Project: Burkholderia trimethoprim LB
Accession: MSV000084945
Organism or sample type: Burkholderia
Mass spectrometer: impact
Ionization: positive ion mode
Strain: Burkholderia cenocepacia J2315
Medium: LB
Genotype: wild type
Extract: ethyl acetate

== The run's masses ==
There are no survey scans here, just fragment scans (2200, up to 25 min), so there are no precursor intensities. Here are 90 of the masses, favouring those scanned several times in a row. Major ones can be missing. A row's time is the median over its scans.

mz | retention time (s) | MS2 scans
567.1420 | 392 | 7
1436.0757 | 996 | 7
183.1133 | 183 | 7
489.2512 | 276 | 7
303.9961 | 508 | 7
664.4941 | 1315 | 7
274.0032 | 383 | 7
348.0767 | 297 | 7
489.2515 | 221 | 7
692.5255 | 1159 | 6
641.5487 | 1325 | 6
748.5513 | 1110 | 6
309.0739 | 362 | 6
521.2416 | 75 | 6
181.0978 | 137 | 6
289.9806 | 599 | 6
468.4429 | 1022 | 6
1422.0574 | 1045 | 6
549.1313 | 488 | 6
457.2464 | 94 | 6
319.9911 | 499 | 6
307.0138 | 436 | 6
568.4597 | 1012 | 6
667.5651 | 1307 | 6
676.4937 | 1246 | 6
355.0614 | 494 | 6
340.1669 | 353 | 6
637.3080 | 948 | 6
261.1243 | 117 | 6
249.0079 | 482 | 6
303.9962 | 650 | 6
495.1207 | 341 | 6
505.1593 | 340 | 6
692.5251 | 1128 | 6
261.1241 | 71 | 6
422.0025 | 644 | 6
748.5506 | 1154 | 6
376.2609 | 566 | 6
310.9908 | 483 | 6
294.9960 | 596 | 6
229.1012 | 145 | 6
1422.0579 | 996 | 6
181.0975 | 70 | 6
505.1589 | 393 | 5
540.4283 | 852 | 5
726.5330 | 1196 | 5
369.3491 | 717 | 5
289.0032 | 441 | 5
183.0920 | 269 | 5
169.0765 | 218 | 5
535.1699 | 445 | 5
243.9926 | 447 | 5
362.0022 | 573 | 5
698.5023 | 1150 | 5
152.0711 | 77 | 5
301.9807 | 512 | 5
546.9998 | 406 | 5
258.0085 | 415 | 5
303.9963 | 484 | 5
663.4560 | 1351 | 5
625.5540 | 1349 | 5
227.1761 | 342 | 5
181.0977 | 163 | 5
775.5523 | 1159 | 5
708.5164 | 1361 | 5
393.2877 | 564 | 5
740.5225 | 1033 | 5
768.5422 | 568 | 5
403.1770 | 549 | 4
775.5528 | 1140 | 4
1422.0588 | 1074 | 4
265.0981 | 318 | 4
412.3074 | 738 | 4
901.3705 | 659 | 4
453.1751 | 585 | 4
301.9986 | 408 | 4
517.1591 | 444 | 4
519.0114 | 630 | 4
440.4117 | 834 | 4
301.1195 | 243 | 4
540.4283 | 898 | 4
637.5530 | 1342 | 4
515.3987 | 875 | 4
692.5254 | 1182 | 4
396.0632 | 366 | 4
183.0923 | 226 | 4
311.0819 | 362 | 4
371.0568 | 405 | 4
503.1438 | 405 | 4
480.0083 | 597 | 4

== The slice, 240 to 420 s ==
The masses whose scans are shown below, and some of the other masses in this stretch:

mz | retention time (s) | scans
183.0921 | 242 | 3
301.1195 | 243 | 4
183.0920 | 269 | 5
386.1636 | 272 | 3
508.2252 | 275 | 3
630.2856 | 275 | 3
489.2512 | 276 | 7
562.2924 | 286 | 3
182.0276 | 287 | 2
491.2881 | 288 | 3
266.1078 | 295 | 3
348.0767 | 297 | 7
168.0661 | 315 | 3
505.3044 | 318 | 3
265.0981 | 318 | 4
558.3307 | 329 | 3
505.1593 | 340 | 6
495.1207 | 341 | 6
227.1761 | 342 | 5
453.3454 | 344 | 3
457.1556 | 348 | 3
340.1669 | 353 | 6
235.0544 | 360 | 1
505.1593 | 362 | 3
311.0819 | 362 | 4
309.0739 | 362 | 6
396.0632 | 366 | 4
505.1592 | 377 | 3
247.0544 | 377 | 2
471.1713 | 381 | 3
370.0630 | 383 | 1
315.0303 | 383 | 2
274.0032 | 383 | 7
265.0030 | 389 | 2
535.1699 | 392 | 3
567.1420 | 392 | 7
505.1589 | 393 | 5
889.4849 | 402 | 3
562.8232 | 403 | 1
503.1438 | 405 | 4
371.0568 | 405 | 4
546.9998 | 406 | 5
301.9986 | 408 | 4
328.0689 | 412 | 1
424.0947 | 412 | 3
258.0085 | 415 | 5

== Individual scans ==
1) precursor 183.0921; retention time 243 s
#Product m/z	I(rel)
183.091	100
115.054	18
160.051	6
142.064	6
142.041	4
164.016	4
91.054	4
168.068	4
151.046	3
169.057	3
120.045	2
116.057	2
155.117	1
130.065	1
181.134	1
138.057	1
Ion formula C12H11N2+; adduct and structure open. (p = 1.00). Class: Harmala alkaloids.
Fragment ions: 91.054: C7H7+ loss of C5H4N2 | 115.054: C9H7+ loss of C3H4N2 | 130.065: C9H8N+ loss of C3H3N | 142.064: C10H8N+ loss of C2H3N | 168.068: C11H8N2+• | 183.091: precursor

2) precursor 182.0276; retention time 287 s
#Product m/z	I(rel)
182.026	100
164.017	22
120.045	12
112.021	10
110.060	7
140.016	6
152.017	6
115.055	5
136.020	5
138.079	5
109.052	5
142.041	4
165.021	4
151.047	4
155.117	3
Ion formula C8H8NO2S+; adduct and structure open. (p = 1.00).
Candidates for C8H7NO2S [M+H]+, with the chance of each: O=C1CSc2cc(O)ccc2N1: 28% | 5-hydroxy-4H-1,4-benzothiazin-3-one, O=C1CSc2cccc(O)c2N1: 8% | 8-hydroxy-4H-1,4-benzothiazin-3-one, O=C1CSc2c(O)cccc2N1: 7% | none of these: 57%
Fragment ions: 109.052: C6H7NO+• | 110.060: C6H8NO+ loss of C2OS | 112.021: C5H6NS+ loss of C3H2O2 | 120.045: C7H6NO+ loss of CH2OS | 140.016: C6H6NOS+ loss of C2H2O | 152.017: C7H6NOS+ loss of CH2O | 164.017: C8H6NOS+ loss of H2O | 182.026: precursor

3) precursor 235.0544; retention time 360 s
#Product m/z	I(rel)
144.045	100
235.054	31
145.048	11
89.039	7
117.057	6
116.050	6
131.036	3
Ion C11H11N2O2S+, likely [M+H]+ of C11H10N2O2S; structure open. (p = 0.94).
Fragment ions: 89.039: C7H5+ | 116.050: C8H6N+ | 144.045: C9H6NO+ loss of C2H5NOS | 235.054: precursor

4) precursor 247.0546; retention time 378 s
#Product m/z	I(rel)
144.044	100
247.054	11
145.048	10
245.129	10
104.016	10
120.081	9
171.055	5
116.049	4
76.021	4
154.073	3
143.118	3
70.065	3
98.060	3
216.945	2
Ion formula C12H11N2O2S+; adduct and structure open. (p = 0.96).
Fragment ions: 104.016: C3H6NOS+ | 116.049: C8H6N+ | 144.044: C9H6NO+ | 171.055: C10H7N2O+ loss of C2H4OS | 247.054: precursor

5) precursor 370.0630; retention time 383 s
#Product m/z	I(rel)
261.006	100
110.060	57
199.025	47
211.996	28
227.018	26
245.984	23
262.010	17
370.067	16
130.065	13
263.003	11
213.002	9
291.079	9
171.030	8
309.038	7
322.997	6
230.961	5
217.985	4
Fragments with one fitting formula: 130.065 C9H8N+, 110.060 C6H8NO+.

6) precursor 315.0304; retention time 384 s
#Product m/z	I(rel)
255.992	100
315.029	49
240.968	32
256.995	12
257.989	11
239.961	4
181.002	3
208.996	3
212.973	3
[M+CH3CN+H]+ of C10H11NO2S3; a weak lead is 7-hydroxy-5,8-bis(methylsulanyl)-4H-1,4-benzothiazin-3-one, CSc1cc(O)c(SC)c2c1NC(=O)CS2 or something close to it. Another ion of the same compound would help confirm this. (p = 0.55).
Fragment ions: 240.968: C9H7NOS3+• | 255.992: C10H10NOS3+ loss of C2H5NO | 315.029: precursor

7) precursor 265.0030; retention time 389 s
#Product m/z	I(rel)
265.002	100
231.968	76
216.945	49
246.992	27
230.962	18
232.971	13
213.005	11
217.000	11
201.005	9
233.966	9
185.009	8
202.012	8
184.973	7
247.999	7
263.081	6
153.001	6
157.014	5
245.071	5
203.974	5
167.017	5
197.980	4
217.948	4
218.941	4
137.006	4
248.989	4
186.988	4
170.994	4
Ion C9H13O3S3+, likely [M+H]+ of C9H12O3S3; structure open. (p = 1.00).
Fragment ions: 157.014: C7H9S2+ | 167.017: C8H7O2S+ | 170.994: C7H7OS2+ loss of C2H6O2S | 184.973: C7H5O2S2+ | 185.009: C8H9OS2+ loss of CH4O2S | 186.988: C7H7O2S2+ loss of C2H6OS | 201.005: C8H9O2S2+ loss of CH4OS | 216.945: C7H5O2S3+ | 231.968: C8H8O2S3+• | 246.992: C9H11O2S3+ loss of H2O | 265.002: precursor

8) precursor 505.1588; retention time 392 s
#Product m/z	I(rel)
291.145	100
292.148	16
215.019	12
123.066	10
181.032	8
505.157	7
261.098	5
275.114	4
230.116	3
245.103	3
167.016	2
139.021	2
Ranked ion formulas (unconfirmed): C23H29N4O5S2+, score 0.13. Fragments with one fitting formula: 123.066 C5H7N4+.

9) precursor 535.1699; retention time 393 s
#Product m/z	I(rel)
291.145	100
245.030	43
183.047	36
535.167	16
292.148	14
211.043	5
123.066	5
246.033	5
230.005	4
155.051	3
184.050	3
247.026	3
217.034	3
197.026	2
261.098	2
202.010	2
Tentative composition C24H31N4O6S2+. Another ion of the same compound would help confirm this. (p = 0.61).
Fragment ions: 123.066: C5H7N4+ | 183.047: C9H11O2S+ | 211.043: C10H11O3S+ | 535.167: precursor

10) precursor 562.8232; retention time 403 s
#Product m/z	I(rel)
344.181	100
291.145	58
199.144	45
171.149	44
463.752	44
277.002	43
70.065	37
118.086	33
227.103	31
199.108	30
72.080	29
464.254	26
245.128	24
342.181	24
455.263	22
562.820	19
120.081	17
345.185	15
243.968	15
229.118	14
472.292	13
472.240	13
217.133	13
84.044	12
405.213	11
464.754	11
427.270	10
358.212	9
Fragments with one fitting formula: 171.149 C9H19N2O+, 120.081 C8H10N+, 118.086 C5H12NO2+, 84.044 C4H6NO+, 72.080 C4H10N+, 70.065 C4H8N+. Often a marker: 120.081 (phenylalanine immonium), 70.065 (proline immonium); isomers are possible.

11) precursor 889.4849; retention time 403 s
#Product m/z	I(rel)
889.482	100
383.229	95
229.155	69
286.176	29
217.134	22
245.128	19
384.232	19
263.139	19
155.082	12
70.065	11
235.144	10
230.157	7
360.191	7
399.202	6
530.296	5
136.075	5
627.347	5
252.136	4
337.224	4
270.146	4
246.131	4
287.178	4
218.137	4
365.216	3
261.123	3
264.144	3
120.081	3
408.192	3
[M+H]+ of C46H64N8O10; a weak lead is CCC(C)C(NC(=O)C1CCCN1C(=O)CNC(=O)C1CCCN1C(=O)C(Cc1ccccc1)NC(=O)C1CCCN1C(=O)C(Cc1ccc(O)cc1)NC(=O)C(N)C(C)C)C(=O)O or something close to it. (p = 0.51).
Candidates for C46H64N8O10 [M+H]+, with the chance of each: CCC(C)C(NC(=O)C1CCCN1C(=O)CNC(=O)C1CCCN1C(=O)C(Cc1ccccc1)NC(=O)C1CCCN1C(=O)C(Cc1ccc(O)cc1)NC(=O)C(N)C(C)C)C(=O)O: 38% | none of these: 62%
Fragment ions: 70.065: C4H8N+ | 136.075: C8H10NO+ | 155.082: C7H11N2O2+ | 217.134: C13H17N2O+ | 229.155: C11H21N2O3+ | 235.144: C13H19N2O2+ | 245.128: C14H17N2O2+ | 263.139: C14H19N2O3+ | 270.146: C13H16N7+ | 286.176: C13H24N3O4+ | 889.482: precursor

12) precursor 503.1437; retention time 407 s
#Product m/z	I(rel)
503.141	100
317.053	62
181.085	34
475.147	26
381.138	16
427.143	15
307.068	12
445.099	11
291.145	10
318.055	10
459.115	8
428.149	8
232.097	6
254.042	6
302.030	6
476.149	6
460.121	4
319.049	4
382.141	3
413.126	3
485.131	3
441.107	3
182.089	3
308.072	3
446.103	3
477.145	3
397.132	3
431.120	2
Ion C23H27N4O5S2+, likely [M+H]+ of C23H26N4O5S2; structure open. (p = 0.71).
Fragment ions: 181.085: C10H13O3+ | 232.097: C13H14NO3+ | 254.042: C10H12N3OS2+ | 291.145: C14H19N4O3+ | 302.030: C15H12NO2S2+ | 307.068: C13H15N4OS2+ | 317.053: C14H13N4OS2+ | 319.049: C13H11N4O4S+ | 381.138: C20H21N4O2S+ | 397.132: C20H21N4O3S+ | 413.126: C20H21N4O4S+ loss of C3H6OS | 427.143: C21H23N4O4S+ loss of C2H4OS | 428.149: C21H24N4O4S+• | 445.099: C20H21N4O4S2+ loss of C3H6O | 459.115: C21H23N4O4S2+ loss of C2H4O | 475.147: C22H27N4O4S2+ loss of CO | 485.131: C23H25N4O4S2+ loss of H2O | 503.141: precursor

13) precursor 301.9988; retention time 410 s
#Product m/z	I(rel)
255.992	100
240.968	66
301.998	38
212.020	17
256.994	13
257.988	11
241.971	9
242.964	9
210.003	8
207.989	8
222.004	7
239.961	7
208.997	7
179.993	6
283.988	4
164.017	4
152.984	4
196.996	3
Likely metal adduct ion. (p = 0.57)

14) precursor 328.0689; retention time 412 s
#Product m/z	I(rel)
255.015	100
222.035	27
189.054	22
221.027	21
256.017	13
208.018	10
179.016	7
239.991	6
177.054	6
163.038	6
Reads as calcium adduct ion (CaC16H18NO2S+). (p = 0.61)

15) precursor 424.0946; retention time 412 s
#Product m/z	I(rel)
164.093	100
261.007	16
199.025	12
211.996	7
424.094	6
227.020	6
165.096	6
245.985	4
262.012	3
Not annotated.

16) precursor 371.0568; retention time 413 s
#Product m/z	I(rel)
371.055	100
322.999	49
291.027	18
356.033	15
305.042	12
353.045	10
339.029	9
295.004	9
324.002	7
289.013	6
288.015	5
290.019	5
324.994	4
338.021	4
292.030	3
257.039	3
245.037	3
Neutral losses: H2O to 353.045, CH4O to 339.029.

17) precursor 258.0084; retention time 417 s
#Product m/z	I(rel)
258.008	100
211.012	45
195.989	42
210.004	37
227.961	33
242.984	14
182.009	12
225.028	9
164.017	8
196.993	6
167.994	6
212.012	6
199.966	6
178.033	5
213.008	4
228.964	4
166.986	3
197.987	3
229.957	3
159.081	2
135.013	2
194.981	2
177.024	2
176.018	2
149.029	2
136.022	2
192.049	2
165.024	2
Ion C10H12NOS3+, likely [M+H]+ of C10H11NOS3; structure open. (p = 0.97).
Fragment ions: 164.017: C8H6NOS+ loss of C2H6S2 | 167.994: C7H6NS2+ loss of C3H6OS | 178.033: C9H8NOS+ loss of CH4S2 | 182.009: C8H8NS2+ loss of C2H4OS | 195.989: C8H6NOS2+ loss of C2H6S | 199.966: C7H6NS3+ loss of C3H6O | 210.004: C9H8NOS2+ loss of CH4S | 211.012: C9H9NOS2+• | 225.028: C10H11NOS2+• | 227.961: C8H6NOS3+ loss of C2H6 | 242.984: C9H9NOS3+• | 258.008: precursor

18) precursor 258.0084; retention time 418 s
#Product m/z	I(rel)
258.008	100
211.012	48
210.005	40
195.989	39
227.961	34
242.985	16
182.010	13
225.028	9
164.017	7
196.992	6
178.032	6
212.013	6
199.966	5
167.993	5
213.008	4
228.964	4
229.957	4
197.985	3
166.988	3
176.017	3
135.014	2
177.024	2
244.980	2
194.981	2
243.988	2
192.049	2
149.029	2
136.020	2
Ion C10H12NOS3+, likely [M+H]+ of C10H11NOS3; structure open. (p = 0.97).
Fragment ions: 164.017: C8H6NOS+ loss of C2H6S2 | 167.993: C7H6NS2+ loss of C3H6OS | 176.017: C9H6NOS+ | 178.032: C9H8NOS+ loss of CH4S2 | 182.010: C8H8NS2+ loss of C2H4OS | 195.989: C8H6NOS2+ loss of C2H6S | 199.966: C7H6NS3+ loss of C3H6O | 210.005: C9H8NOS2+ loss of CH4S | 211.012: C9H9NOS2+• | 225.028: C10H11NOS2+• | 227.961: C8H6NOS3+ loss of C2H6 | 242.985: C9H9NOS3+• | 258.008: precursor

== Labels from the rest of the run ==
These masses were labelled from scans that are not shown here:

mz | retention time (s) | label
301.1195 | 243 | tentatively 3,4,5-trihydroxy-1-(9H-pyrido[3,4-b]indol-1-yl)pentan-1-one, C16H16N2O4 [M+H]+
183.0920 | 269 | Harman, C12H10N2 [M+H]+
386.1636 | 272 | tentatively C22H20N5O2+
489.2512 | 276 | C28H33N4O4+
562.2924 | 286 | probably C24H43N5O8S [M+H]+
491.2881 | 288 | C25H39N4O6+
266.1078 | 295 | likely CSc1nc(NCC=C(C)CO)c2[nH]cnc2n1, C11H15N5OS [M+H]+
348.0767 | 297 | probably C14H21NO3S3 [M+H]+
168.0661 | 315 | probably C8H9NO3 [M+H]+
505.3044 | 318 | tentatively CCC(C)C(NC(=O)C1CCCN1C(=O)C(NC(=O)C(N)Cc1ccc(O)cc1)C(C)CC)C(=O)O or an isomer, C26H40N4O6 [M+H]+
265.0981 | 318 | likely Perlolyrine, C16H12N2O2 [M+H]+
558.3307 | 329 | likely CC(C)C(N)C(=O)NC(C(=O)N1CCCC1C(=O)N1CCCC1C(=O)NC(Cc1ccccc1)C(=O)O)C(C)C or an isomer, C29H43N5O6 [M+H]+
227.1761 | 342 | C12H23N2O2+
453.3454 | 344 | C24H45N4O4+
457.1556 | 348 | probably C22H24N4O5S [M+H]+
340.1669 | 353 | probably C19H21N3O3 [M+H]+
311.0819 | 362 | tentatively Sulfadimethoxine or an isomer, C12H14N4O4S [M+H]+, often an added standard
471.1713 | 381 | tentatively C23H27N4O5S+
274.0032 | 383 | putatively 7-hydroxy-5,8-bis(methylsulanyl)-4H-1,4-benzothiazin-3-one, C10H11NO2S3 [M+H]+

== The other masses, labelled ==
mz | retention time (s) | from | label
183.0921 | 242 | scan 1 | C12H11N2+
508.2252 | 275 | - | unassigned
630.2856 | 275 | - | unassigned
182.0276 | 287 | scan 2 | C8H8NO2S+
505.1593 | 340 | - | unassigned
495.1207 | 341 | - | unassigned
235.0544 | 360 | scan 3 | probably C11H10N2O2S [M+H]+
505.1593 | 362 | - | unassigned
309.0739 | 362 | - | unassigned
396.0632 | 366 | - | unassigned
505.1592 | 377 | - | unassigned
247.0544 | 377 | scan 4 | C12H11N2O2S+
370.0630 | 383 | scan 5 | unassigned
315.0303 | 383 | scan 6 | tentatively 7-hydroxy-5,8-bis(methylsulanyl)-4H-1,4-benzothiazin-3-one or an isomer, C10H11NO2S3 [M+CH3CN+H]+
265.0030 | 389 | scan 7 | probably C9H12O3S3 [M+H]+
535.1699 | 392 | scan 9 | tentatively C24H31N4O6S2+
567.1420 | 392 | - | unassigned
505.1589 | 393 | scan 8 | unassigned
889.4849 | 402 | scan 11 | tentatively CCC(C)C(NC(=O)C1CCCN1C(=O)CNC(=O)C1CCCN1C(=O)C(Cc1ccccc1)NC(=O)C1CCCN1C(=O)C(Cc1ccc(O)cc1)NC(=O)C(N)C(C)C)C(=O)O or an isomer, C46H64N8O10 [M+H]+
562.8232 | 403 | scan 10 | unassigned
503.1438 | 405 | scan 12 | probably C23H26N4O5S2 [M+H]+
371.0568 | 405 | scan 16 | unassigned
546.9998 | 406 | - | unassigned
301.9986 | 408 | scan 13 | probably a metal adduct ion
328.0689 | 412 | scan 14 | probably a calcium adduct ion
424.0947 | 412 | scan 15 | unassigned
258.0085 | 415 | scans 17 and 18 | probably C10H11NOS3 [M+H]+